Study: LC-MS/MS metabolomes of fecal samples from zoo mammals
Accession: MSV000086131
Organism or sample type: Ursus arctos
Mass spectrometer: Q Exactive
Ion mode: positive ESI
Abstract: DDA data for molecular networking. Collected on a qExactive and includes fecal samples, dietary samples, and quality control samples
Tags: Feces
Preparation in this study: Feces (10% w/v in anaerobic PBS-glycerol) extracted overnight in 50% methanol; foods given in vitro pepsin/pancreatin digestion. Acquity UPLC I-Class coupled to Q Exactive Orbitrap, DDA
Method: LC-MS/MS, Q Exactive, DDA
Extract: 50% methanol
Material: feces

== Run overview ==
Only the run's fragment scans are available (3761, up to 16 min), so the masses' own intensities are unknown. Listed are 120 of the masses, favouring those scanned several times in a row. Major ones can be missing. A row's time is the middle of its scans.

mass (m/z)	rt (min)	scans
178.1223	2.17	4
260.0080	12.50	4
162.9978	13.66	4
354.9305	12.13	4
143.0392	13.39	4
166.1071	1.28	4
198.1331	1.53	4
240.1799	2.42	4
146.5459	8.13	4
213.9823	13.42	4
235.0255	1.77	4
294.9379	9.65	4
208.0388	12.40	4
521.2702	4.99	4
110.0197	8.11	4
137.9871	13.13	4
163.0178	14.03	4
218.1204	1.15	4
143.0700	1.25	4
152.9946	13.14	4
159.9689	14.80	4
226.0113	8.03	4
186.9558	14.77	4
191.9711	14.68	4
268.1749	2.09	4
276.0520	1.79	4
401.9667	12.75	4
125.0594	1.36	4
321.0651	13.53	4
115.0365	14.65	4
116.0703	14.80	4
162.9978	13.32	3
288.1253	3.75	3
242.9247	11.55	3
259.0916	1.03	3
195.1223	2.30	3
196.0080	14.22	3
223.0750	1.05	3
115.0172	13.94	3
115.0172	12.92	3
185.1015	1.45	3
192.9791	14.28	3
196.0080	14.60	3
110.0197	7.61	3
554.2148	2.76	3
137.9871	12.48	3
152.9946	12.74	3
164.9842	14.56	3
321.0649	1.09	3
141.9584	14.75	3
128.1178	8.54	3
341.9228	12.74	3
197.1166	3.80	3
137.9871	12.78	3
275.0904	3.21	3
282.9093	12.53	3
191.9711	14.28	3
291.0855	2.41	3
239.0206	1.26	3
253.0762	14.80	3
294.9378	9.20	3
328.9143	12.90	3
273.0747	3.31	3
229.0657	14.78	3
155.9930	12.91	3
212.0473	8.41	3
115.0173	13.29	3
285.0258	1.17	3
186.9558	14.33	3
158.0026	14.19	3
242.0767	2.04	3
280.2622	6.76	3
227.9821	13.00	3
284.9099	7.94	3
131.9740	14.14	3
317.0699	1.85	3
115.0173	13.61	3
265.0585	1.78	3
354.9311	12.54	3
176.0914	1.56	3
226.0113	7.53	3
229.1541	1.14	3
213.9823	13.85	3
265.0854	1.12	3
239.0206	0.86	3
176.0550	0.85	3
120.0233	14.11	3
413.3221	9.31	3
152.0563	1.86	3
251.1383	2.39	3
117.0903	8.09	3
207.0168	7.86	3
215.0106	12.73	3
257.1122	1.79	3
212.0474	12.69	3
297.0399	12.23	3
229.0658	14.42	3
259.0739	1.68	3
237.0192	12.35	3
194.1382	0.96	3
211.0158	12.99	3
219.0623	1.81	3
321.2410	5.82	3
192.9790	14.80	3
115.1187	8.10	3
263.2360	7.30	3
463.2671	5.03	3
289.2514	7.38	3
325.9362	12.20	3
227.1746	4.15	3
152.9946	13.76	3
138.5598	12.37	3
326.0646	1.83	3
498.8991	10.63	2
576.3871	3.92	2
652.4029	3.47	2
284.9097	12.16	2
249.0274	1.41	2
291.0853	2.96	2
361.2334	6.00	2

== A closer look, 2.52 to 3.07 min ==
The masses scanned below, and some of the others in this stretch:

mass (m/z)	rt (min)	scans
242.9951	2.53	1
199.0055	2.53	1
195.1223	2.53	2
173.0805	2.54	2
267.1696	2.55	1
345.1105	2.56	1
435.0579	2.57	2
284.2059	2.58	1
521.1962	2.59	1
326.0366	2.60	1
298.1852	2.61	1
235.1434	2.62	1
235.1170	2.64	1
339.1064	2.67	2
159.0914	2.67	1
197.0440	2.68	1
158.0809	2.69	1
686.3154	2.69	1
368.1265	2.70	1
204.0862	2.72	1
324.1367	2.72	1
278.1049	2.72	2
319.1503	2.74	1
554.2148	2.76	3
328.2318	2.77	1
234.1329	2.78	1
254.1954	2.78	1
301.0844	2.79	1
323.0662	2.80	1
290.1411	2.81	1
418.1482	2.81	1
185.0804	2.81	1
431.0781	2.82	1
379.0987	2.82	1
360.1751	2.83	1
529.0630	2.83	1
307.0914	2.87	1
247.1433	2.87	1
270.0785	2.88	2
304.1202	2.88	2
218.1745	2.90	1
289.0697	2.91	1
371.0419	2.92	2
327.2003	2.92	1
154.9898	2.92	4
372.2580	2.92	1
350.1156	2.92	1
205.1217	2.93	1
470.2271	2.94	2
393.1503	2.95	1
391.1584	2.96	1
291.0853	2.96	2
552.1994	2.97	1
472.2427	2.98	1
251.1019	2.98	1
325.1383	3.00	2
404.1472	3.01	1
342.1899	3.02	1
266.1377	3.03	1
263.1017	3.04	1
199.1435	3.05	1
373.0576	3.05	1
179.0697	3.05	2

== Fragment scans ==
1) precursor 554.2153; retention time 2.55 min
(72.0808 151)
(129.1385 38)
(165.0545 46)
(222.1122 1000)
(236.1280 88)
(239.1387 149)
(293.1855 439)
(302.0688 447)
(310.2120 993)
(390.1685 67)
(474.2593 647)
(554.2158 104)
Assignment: C25H36N3O9S+; most likely C25H35N3O9S as [M+H]+. No structure assigned. Confidence 0.96.
Fragment ions: 554.2158: precursor; 474.2593: C25H36N3O6+; 390.1685: C16H28N3O6S+; 310.2120: C16H28N3O3+; 302.0688: C12H16NO6S+; 293.1855: C16H25N2O3+; 239.1387: C12H19N2O3+; 236.1280: C13H18NO3+; 222.1122: C12H16NO3+; 165.0545: C9H9O3+; 72.0808: C4H10N+

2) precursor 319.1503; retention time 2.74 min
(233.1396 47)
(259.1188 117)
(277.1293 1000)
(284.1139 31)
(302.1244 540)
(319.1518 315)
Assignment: Ion formula probably C14H19N6O3+. Confidence 0.77.
Fragment ions: 319.1518: precursor; 302.1244: C14H16N5O3+; 277.1293: C13H17N4O3+; 259.1188: C13H15N4O2+; 233.1396: C12H17N4O+

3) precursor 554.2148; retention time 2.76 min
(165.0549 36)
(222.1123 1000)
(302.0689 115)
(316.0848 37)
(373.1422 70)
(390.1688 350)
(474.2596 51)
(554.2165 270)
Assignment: Ion formula probably C25H36N3O9S+. Confidence 0.70.
Fragment ions: 554.2165: precursor; 474.2596: C25H36N3O6+; 302.0689: C12H16NO6S+; 222.1123: C12H16NO3+

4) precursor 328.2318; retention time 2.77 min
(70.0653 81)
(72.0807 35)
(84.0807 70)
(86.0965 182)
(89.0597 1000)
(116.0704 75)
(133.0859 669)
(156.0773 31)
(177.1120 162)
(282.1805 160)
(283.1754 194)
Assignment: Ion formula probably C14H34NO7+. Confidence 0.67.
Fragment ions: 283.1754: C12H27O7+; 177.1120: C8H17O4+; 133.0859: C6H13O3+; 89.0597: C4H9O2+
Structure candidates for C14H30O7 [M+NH4]+, most likely first: CCOCCOCCOCCOCCOCCOCCO 0.51; not listed 0.49

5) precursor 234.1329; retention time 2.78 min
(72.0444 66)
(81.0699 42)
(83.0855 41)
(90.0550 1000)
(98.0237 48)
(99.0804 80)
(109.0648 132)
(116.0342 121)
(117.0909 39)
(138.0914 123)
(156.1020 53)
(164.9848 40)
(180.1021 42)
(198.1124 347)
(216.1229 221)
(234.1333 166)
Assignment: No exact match. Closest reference: pantothenic acid, CC(C)(CO)C(O)C(=O)NCCC(=O)O ([M+H]+ 220.1179), shifted by +14.0157 (+CH2). That gives C10H19NO5 ([M+H]+). Treat the relationship as a lead only.
Fragment ions: 234.1333: precursor; 216.1229: C10H18NO4+; 198.1124: C10H16NO3+; 156.1020: C8H14NO2+; 138.0914: C8H12NO+; 117.0909: C6H13O2+; 116.0342: C4H6NO3+; 109.0648: C7H9O+; 99.0804: C6H11O+; 98.0237: C4H4NO2+; 90.0550: C3H8NO2+; 83.0855: C6H11+; 81.0699: C6H9+; 72.0444: C3H6NO+

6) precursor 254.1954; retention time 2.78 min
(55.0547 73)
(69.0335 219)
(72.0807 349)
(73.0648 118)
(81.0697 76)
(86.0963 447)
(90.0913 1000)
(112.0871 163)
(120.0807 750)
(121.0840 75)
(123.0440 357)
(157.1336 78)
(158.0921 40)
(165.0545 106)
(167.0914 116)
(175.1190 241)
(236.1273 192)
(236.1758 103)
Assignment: Low-mass fragments fit 167.0914 C6H15O5+, 157.1336 C8H17N2O+, 90.0913 C4H12NO+, 86.0963 C5H12N+, 81.0697 C6H9+, 72.0807 C4H10N+, 55.0547 C4H7+. Often a marker: 86.0963 (leucine or isoleucine immonium); isomers are possible. No formula scored well. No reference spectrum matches.

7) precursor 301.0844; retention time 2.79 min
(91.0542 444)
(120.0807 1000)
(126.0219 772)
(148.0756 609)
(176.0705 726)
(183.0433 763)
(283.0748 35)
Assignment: C12H17N2O5S+; most likely C12H16N2O5S as [M+H]+. No structure assigned. Confidence 1.00.
Fragment ions: 183.0433: C4H11N2O4S+; 176.0705: C10H10NO2+; 148.0756: C9H10NO+; 126.0219: C2H8NO3S+; 120.0807: C8H10N+; 91.0542: C7H7+
Structure candidates for C12H16N2O5S [M+H]+, most likely first: O=C(CNC(=O)Cc1ccccc1)NCCS(=O)(=O)O (in silico) 0.21; not listed 0.79

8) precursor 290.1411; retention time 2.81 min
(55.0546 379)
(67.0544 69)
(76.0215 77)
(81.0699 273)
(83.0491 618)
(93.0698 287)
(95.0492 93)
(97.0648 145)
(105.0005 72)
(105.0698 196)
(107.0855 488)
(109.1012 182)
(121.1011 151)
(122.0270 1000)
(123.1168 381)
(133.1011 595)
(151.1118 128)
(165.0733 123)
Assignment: C13H24NO4S+; most likely C13H23NO4S as [M+H]+. No structure assigned. Confidence 0.88.
Fragment ions: 165.0733: C10H13S+; 151.1118: C10H15O+; 133.1011: C10H13+; 123.1168: C9H15+; 122.0270: C3H8NO2S+; 121.1011: C9H13+; 109.1012: C8H13+; 107.0855: C8H11+; 105.0698: C8H9+; 105.0005: C3H5O2S+; 97.0648: C6H9O+; 95.0492: C6H7O+; 93.0698: C7H9+; 83.0491: C5H7O+; 81.0699: C6H9+; 76.0215: C2H6NS+; 67.0544: C5H7+; 55.0546: C4H7+

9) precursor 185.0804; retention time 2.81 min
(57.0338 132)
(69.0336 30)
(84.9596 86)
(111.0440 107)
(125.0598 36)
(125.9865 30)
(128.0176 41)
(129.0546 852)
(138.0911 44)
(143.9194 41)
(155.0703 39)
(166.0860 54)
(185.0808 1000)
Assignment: C9H13O4+; most likely C9H12O4 as [M+H]+. No structure assigned. Confidence 0.85.
Fragment ions: 185.0808: precursor; 155.0703: C8H11O3+; 129.0546: C6H9O3+; 125.0598: C7H9O2+; 111.0440: C6H7O2+; 57.0338: C3H5O+
Structure candidates for C9H12O4 [M+H]+, most likely first: (2,5-dimethyl-4-oxofuran-3-yl) propanoate, CCC(=O)OC1=C(C)OC(C)C1=O 0.44; Annularin H, CCC(=O)CC1OC(=O)C=C1OC 0.06; CC1=C(OCC2CO2)C(=O)C(C)O1 (in silico) 0.03; not listed 0.47

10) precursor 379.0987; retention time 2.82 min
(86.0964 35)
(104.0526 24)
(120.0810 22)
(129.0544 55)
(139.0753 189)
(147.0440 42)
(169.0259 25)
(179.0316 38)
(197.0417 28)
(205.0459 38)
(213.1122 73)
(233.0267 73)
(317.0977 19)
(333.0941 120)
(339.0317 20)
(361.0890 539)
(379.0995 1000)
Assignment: C16H20NaO9+; most likely C16H20O9 as [M+Na]+. No structure assigned. Confidence 0.98.
Fragment ions: 379.0995: precursor; 361.0890: C16H18NaO8+; 333.0941: C15H18NaO7+; 233.0267: C6H10NaO8+; 213.1122: C11H17O4+; 197.0417: C7H10NaO5+; 179.0316: C7H8NaO4+; 169.0259: C9H6NaO2+; 147.0440: C9H7O2+; 139.0753: C8H11O2+; 129.0544: C6H9O3+

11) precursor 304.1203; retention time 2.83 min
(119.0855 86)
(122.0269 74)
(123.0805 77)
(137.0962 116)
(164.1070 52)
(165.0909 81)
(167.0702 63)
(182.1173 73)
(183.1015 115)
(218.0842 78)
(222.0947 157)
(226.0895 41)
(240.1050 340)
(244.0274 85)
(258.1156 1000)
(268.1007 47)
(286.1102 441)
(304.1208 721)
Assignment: Composition C13H22NO5S+; not identified further. Confidence 1.00.
Fragment ions: 304.1208: precursor; 286.1102: C13H20NO4S+; 268.1007: C13H18NO3S+; 258.1156: C12H20NO3S+; 240.1050: C12H18NO2S+; 226.0895: C11H16NO2S+; 222.0947: C12H16NOS+; 218.0842: C9H16NO3S+; 183.1015: C10H15O3+; 182.1173: C10H16NO2+; 167.0702: C9H11O3+; 165.0909: C10H13O2+; 164.1070: C10H14NO+; 137.0962: C9H13O+; 123.0805: C8H11O+; 122.0269: C3H8NO2S+; 119.0855: C9H11+

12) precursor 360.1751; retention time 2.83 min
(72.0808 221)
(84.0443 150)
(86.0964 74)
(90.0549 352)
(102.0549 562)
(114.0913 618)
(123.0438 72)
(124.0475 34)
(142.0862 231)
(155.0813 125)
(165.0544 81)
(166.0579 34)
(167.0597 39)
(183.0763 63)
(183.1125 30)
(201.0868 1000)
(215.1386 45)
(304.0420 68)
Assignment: C15H26N3O7+; most likely C15H25N3O7 as [M+H]+. No structure assigned. Confidence 0.99.
Fragment ions: 215.1386: C10H19N2O3+; 201.0868: C8H13N2O4+; 183.0763: C8H11N2O3+; 165.0544: C9H9O3+; 155.0813: C7H11N2O2+; 142.0862: C7H12NO2+; 123.0438: C7H7O2+; 114.0913: C6H12NO+; 102.0549: C4H8NO2+; 90.0549: C3H8NO2+; 86.0964: C5H12N+; 84.0443: C4H6NO+; 72.0808: C4H10N+
Structure candidates for C15H25N3O7 [M+H]+, most likely first: CC(=O)NC(C(=O)NC(CCC(=O)O)C(=O)NC(C)C(=O)O)C(C)C (in silico) 0.14; not listed 0.86

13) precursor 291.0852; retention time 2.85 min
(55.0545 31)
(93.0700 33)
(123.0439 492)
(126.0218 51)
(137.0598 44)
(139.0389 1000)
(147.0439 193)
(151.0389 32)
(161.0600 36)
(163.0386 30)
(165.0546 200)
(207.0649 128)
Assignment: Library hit: epicatechin; C15H14O6; [M+H]+; Oc1cc(O)c2c(c1)OC(c1ccc(O)c(O)c1)C(O)C2. Could also be 3`,4,4`,5,7-Pentahydroxyflavan (Oc1cc(O)c2c(c1)OC(c1ccc(O)c(O)c1)CC2O).
Fragment ions: 207.0649: C11H11O4+; 165.0546: C9H9O3+; 163.0386: C9H7O3+; 161.0600: C10H9O2+; 151.0389: C8H7O3+; 147.0439: C9H7O2+; 139.0389: C7H7O3+; 137.0598: C8H9O2+; 123.0439: C7H7O2+

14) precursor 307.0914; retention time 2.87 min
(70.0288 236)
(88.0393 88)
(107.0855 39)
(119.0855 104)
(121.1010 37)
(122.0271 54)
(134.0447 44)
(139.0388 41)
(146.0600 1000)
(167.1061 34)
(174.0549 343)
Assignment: Tentatively 2-oxindole-3-acetyl-aspartic acid, O=C(O)CC(NC(=O)CC1C(=O)Nc2ccccc21)C(=O)O (C14H14N2O6, [M+H]+). Confidence 0.66.
Fragment ions: 174.0549: C10H8NO2+; 146.0600: C9H8NO+; 139.0388: C7H7O3+; 134.0447: C4H8NO4+; 119.0855: C9H11+; 88.0393: C3H6NO2+; 70.0288: C3H4NO+
Structure candidates for C14H14N2O6 [M+H]+, most likely first: 2-oxindole-3-acetyl-aspartic acid, O=C(O)CC(NC(=O)CC1C(=O)Nc2ccccc21)C(=O)O 0.66; not listed 0.34

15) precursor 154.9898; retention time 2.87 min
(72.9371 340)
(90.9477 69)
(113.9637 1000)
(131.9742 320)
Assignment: Reads as inorganic or metal-containing ion. Confidence 0.80.

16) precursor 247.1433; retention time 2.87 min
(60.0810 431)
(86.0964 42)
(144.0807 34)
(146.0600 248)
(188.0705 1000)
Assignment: Composition C14H19N2O2+; not identified further. Confidence 1.00. Likely class: Carboxylic acids and derivatives.
Fragment ions: 188.0705: C11H10NO2+; 146.0600: C9H8NO+; 86.0964: C5H12N+; 60.0810: C3H10N+

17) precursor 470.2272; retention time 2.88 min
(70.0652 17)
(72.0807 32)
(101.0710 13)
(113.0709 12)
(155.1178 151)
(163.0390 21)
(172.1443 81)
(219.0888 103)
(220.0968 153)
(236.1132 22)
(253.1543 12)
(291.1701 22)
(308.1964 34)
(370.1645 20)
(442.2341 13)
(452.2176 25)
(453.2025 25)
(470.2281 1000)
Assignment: C25H32N3O6+; most likely C25H31N3O6 as [M+H]+. No structure assigned. Confidence 0.95.
Fragment ions: 470.2281: precursor; 453.2025: C25H29N2O6+; 452.2176: C25H30N3O5+; 442.2341: C24H32N3O5+; 370.1645: C21H24NO5+; 308.1964: C16H26N3O3+; 291.1701: C16H23N2O3+; 253.1543: C13H21N2O3+; 236.1132: C9H18NO6+; 220.0968: C12H14NO3+; 219.0888: C12H13NO3+•; 172.1443: C8H18N3O+; 163.0390: C9H7O3+; 155.1178: C8H15N2O+; 113.0709: C5H9N2O+; 101.0710: C4H9N2O+; 72.0807: C4H10N+; 70.0652: C4H8N+

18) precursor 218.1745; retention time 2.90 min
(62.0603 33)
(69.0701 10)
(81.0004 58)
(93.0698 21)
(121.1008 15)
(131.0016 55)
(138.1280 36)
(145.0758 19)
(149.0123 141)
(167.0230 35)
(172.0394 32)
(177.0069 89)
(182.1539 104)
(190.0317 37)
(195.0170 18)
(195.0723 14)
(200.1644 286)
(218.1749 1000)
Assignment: Tentatively 9-(2-hydroxyethylamino)nonanoic acid, O=C(O)CCCCCCCCNCCO (C11H23NO3, [M+H]+). Confidence 0.51.
Fragment ions: 218.1749: precursor; 200.1644: C11H22NO2+; 182.1539: C11H20NO+; 138.1280: C9H16N+; 121.1008: C9H13+; 93.0698: C7H9+; 62.0603: C2H8NO+
Structure candidates for C11H23NO3 [M+H]+, most likely first: 9-(2-hydroxyethylamino)nonanoic acid, O=C(O)CCCCCCCCNCCO 0.51; 8-(3-hydroxypropylamino)octanoic acid, O=C(O)CCCCCCCNCCCO 0.03; 11-(hydroxyamino)undecanoic acid, O=C(O)CCCCCCCCCCNO 0.03; not listed 0.43

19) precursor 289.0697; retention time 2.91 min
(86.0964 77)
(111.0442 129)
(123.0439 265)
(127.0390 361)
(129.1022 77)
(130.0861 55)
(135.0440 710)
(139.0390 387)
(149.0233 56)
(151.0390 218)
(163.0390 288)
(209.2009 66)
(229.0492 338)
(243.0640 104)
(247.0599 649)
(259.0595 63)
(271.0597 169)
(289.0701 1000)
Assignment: Formula only (level 4): C15H12O6, [M+H]+.
Fragment ions: 289.0701: precursor; 271.0597: C15H11O5+; 259.0595: C14H11O5+; 247.0599: C13H11O5+; 229.0492: C13H9O4+; 163.0390: C9H7O3+; 151.0390: C8H7O3+; 149.0233: C8H5O3+; 139.0390: C7H7O3+; 135.0440: C8H7O2+; 127.0390: C6H7O3+; 123.0439: C7H7O2+; 111.0442: C6H7O2+

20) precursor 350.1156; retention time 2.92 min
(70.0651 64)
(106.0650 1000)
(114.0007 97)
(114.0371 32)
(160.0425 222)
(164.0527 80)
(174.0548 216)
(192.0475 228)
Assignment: [M+H]+ of Ampicillin (C16H19N3O4S); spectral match. CC1(C)SC2C(NC(=O)C(N)c3ccccc3)C(=O)N2C1C(=O)O Regioisomers cannot be ruled out by MS2.
Fragment ions: 192.0475: C10H10NOS+; 174.0548: C10H8NO2+; 164.0527: C9H10NS+; 160.0425: C6H10NO2S+; 114.0371: C5H8NS+; 114.0007: C4H4NOS+; 106.0650: C7H8N+ (*C(N)c1ccccc1); 70.0651: C4H8N+

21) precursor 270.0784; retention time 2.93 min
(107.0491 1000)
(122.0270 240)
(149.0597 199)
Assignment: C12H16NO4S+; most likely C12H15NO4S as [M+H]+. No structure assigned. Confidence 1.00. Likely class: Carboxylic acids and derivatives.
Fragment ions: 149.0597: C9H9O2+; 122.0270: C3H8NO2S+; 107.0491: C7H7O+
Structure candidates for C12H15NO4S [M+H]+, most likely first: NC(CSC(CC(=O)O)c1ccccc1)C(=O)O (in silico) 0.21; not listed 0.79

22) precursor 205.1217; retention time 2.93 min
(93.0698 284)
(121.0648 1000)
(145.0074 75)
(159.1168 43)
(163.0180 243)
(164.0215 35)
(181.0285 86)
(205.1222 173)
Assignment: Composition C13H17O2+; not identified further. Confidence 1.00.
Fragment ions: 205.1222: precursor; 159.1168: C12H15+; 121.0648: C8H9O+; 93.0698: C7H9+

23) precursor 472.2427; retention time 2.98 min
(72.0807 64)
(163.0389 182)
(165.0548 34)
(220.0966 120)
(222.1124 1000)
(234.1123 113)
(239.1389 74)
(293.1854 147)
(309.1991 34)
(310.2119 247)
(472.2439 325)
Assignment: Composition C25H34N3O6+; not identified further. Confidence 1.00.
Fragment ions: 472.2439: precursor; 310.2119: C16H28N3O3+; 293.1854: C16H25N2O3+; 239.1389: C12H19N2O3+; 234.1123: C13H16NO3+; 222.1124: C12H16NO3+; 220.0966: C12H14NO3+; 163.0389: C9H7O3+; 72.0807: C4H10N+

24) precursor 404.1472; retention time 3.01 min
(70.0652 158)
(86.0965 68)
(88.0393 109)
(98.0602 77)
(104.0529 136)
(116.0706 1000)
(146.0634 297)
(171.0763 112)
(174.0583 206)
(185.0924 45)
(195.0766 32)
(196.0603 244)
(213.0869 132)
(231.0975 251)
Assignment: C16H26N3O7S+; most likely C16H25N3O7S as [M+H]+. No structure assigned. Confidence 1.00.
Fragment ions: 231.0975: C9H15N2O5+; 213.0869: C9H13N2O4+; 196.0603: C9H10NO4+; 185.0924: C8H13N2O3+; 174.0583: C7H12NO2S+; 171.0763: C7H11N2O3+; 146.0634: C6H12NOS+; 116.0706: C5H10NO2+; 104.0529: C4H10NS+; 98.0602: C5H8NO+; 88.0393: C3H6NO2+; 86.0965: C5H12N+; 70.0652: C4H8N+
Structure candidates for C16H25N3O7S [M+H]+, most likely first: CSCCC(NC(C)=O)C(=O)NC(CC(=O)O)C(=O)N1CCCC1C(=O)O (in silico) 0.22; not listed 0.78

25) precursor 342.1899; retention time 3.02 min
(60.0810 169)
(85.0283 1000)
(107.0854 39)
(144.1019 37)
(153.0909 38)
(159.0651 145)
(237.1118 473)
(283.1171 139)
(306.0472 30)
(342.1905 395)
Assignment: Lipid: CAR 10:3;O2 (C17H27NO6, [M+H]+).
Fragment ions: 342.1905: precursor; 283.1171: C14H19O6+; 237.1118: C13H17O4+; 159.0651: C7H11O4+; 85.0283: C4H5O2+; 60.0810: C3H10N+

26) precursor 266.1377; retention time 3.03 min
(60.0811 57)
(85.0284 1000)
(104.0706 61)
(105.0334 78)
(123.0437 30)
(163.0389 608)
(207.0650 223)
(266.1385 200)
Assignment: Formula C14H20NO4, ion [M]+. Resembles Benzoyl-carnitine (C[N+](C)(C)CC(CC(=O)O)OC(=O)c1ccccc1) but not peak for peak; possibly an isomer.
Fragment ions: 266.1385: precursor; 207.0650: C11H11O4+; 123.0437: C7H7O2+; 105.0334: C7H5O+; 85.0284: C4H5O2+; 60.0811: C3H10N+

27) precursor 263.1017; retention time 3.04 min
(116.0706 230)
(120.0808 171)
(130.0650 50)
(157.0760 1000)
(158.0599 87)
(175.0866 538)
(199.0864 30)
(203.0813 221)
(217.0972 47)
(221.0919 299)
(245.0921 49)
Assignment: C13H15N2O4+; most likely C13H14N2O4 as [M+H]+. No structure assigned. Confidence 0.99.
Fragment ions: 245.0921: C13H13N2O3+; 221.0919: C11H13N2O3+; 217.0972: C12H13N2O2+; 203.0813: C11H11N2O2+; 175.0866: C10H11N2O+; 158.0599: C10H8NO+; 157.0760: C10H9N2+; 130.0650: C9H8N+; 120.0808: C8H10N+; 116.0706: C5H10NO2+
Structure candidates for C13H14N2O4 [M+H]+, most likely first: CC(=O)N1C(C(=O)O)CC2(O)c3ccccc3NC12 0.40; 2-acetamido-3-(2-oxo-1,3-dihydroindol-3-yl)propanoic acid, CC(=O)NC(CC1C(=O)Nc2ccccc21)C(=O)O 0.16; not listed 0.44

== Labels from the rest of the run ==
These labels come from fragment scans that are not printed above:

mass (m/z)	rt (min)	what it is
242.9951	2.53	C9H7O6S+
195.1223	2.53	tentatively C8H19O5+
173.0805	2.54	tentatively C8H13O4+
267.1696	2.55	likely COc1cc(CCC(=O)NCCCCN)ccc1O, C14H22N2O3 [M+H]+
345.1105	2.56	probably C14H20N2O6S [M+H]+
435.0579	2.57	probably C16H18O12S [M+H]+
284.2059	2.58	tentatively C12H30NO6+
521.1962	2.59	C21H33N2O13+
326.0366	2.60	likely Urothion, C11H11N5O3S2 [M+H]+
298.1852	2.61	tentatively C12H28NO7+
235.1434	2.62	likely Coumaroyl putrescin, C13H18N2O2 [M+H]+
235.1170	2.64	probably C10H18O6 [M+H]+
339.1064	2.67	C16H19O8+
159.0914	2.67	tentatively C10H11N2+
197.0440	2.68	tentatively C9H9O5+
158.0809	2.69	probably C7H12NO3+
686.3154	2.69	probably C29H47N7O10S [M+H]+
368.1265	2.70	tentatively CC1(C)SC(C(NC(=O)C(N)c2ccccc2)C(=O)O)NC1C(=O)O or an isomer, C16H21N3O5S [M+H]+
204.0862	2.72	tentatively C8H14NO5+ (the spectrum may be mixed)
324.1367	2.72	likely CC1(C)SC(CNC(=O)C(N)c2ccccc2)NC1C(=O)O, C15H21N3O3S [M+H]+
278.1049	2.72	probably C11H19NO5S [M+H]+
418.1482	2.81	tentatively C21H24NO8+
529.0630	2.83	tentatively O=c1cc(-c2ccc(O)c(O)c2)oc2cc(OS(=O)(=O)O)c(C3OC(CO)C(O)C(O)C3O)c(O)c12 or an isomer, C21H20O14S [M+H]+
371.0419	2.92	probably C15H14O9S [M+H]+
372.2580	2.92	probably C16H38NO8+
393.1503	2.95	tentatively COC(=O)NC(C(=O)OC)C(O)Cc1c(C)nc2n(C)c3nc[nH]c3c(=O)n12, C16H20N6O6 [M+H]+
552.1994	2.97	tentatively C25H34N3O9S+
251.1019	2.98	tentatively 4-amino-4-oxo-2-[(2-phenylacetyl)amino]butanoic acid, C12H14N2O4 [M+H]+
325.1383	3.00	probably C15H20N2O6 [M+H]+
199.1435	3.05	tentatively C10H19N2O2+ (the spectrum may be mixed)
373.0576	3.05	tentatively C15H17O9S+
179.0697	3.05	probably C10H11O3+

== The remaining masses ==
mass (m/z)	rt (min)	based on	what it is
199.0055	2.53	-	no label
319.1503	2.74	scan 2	tentatively C14H19N6O3+
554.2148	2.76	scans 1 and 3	probably C25H35N3O9S [M+H]+
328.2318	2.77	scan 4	tentatively C14H34NO7+
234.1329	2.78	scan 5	probably C10H19NO5 [M+H]+
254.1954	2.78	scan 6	no label
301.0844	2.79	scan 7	probably C12H16N2O5S [M+H]+
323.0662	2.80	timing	probably [M+Na]+ of the molecule that gives 301.0844 (C12H16N2O5S)
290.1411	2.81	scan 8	probably C13H23NO4S [M+H]+
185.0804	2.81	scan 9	probably C9H12O4 [M+H]+
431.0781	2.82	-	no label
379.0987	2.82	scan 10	probably C16H20O9 [M+Na]+
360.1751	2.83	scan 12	probably C15H25N3O7 [M+H]+
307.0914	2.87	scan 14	tentatively 2-oxindole-3-acetyl-aspartic acid, C14H14N2O6 [M+H]+
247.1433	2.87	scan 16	C14H19N2O2+
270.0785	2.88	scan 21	probably C12H15NO4S [M+H]+
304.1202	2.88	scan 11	C13H22NO5S+
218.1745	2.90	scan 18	tentatively 9-(2-hydroxyethylamino)nonanoic acid, C11H23NO3 [M+H]+
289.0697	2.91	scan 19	probably C15H12O6 [M+H]+
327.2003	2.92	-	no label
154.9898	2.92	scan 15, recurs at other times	probably an inorganic or metal-containing ion (perhaps background, or a peak's tail)
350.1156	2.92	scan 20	putatively Ampicillin, C16H19N3O4S [M+H]+
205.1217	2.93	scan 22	C13H17O2+
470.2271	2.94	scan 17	probably C25H31N3O6 [M+H]+
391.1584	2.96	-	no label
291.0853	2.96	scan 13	putatively epicatechin or an isomer, C15H14O6 [M+H]+
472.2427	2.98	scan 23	C25H34N3O6+
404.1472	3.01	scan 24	probably C16H25N3O7S [M+H]+
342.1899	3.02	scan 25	CAR 10:3;O2, C17H27NO6 [M+H]+
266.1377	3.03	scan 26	tentatively Benzoyl-carnitine or an isomer, C14H20NO4 [M]+
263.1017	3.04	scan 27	probably C13H14N2O4 [M+H]+

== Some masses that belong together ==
- At 2.79 min, 2 masses probably come from one molecule, C12H16N2O5S: 301.0844 [M+H]+ and 323.0662 [M+Na]+.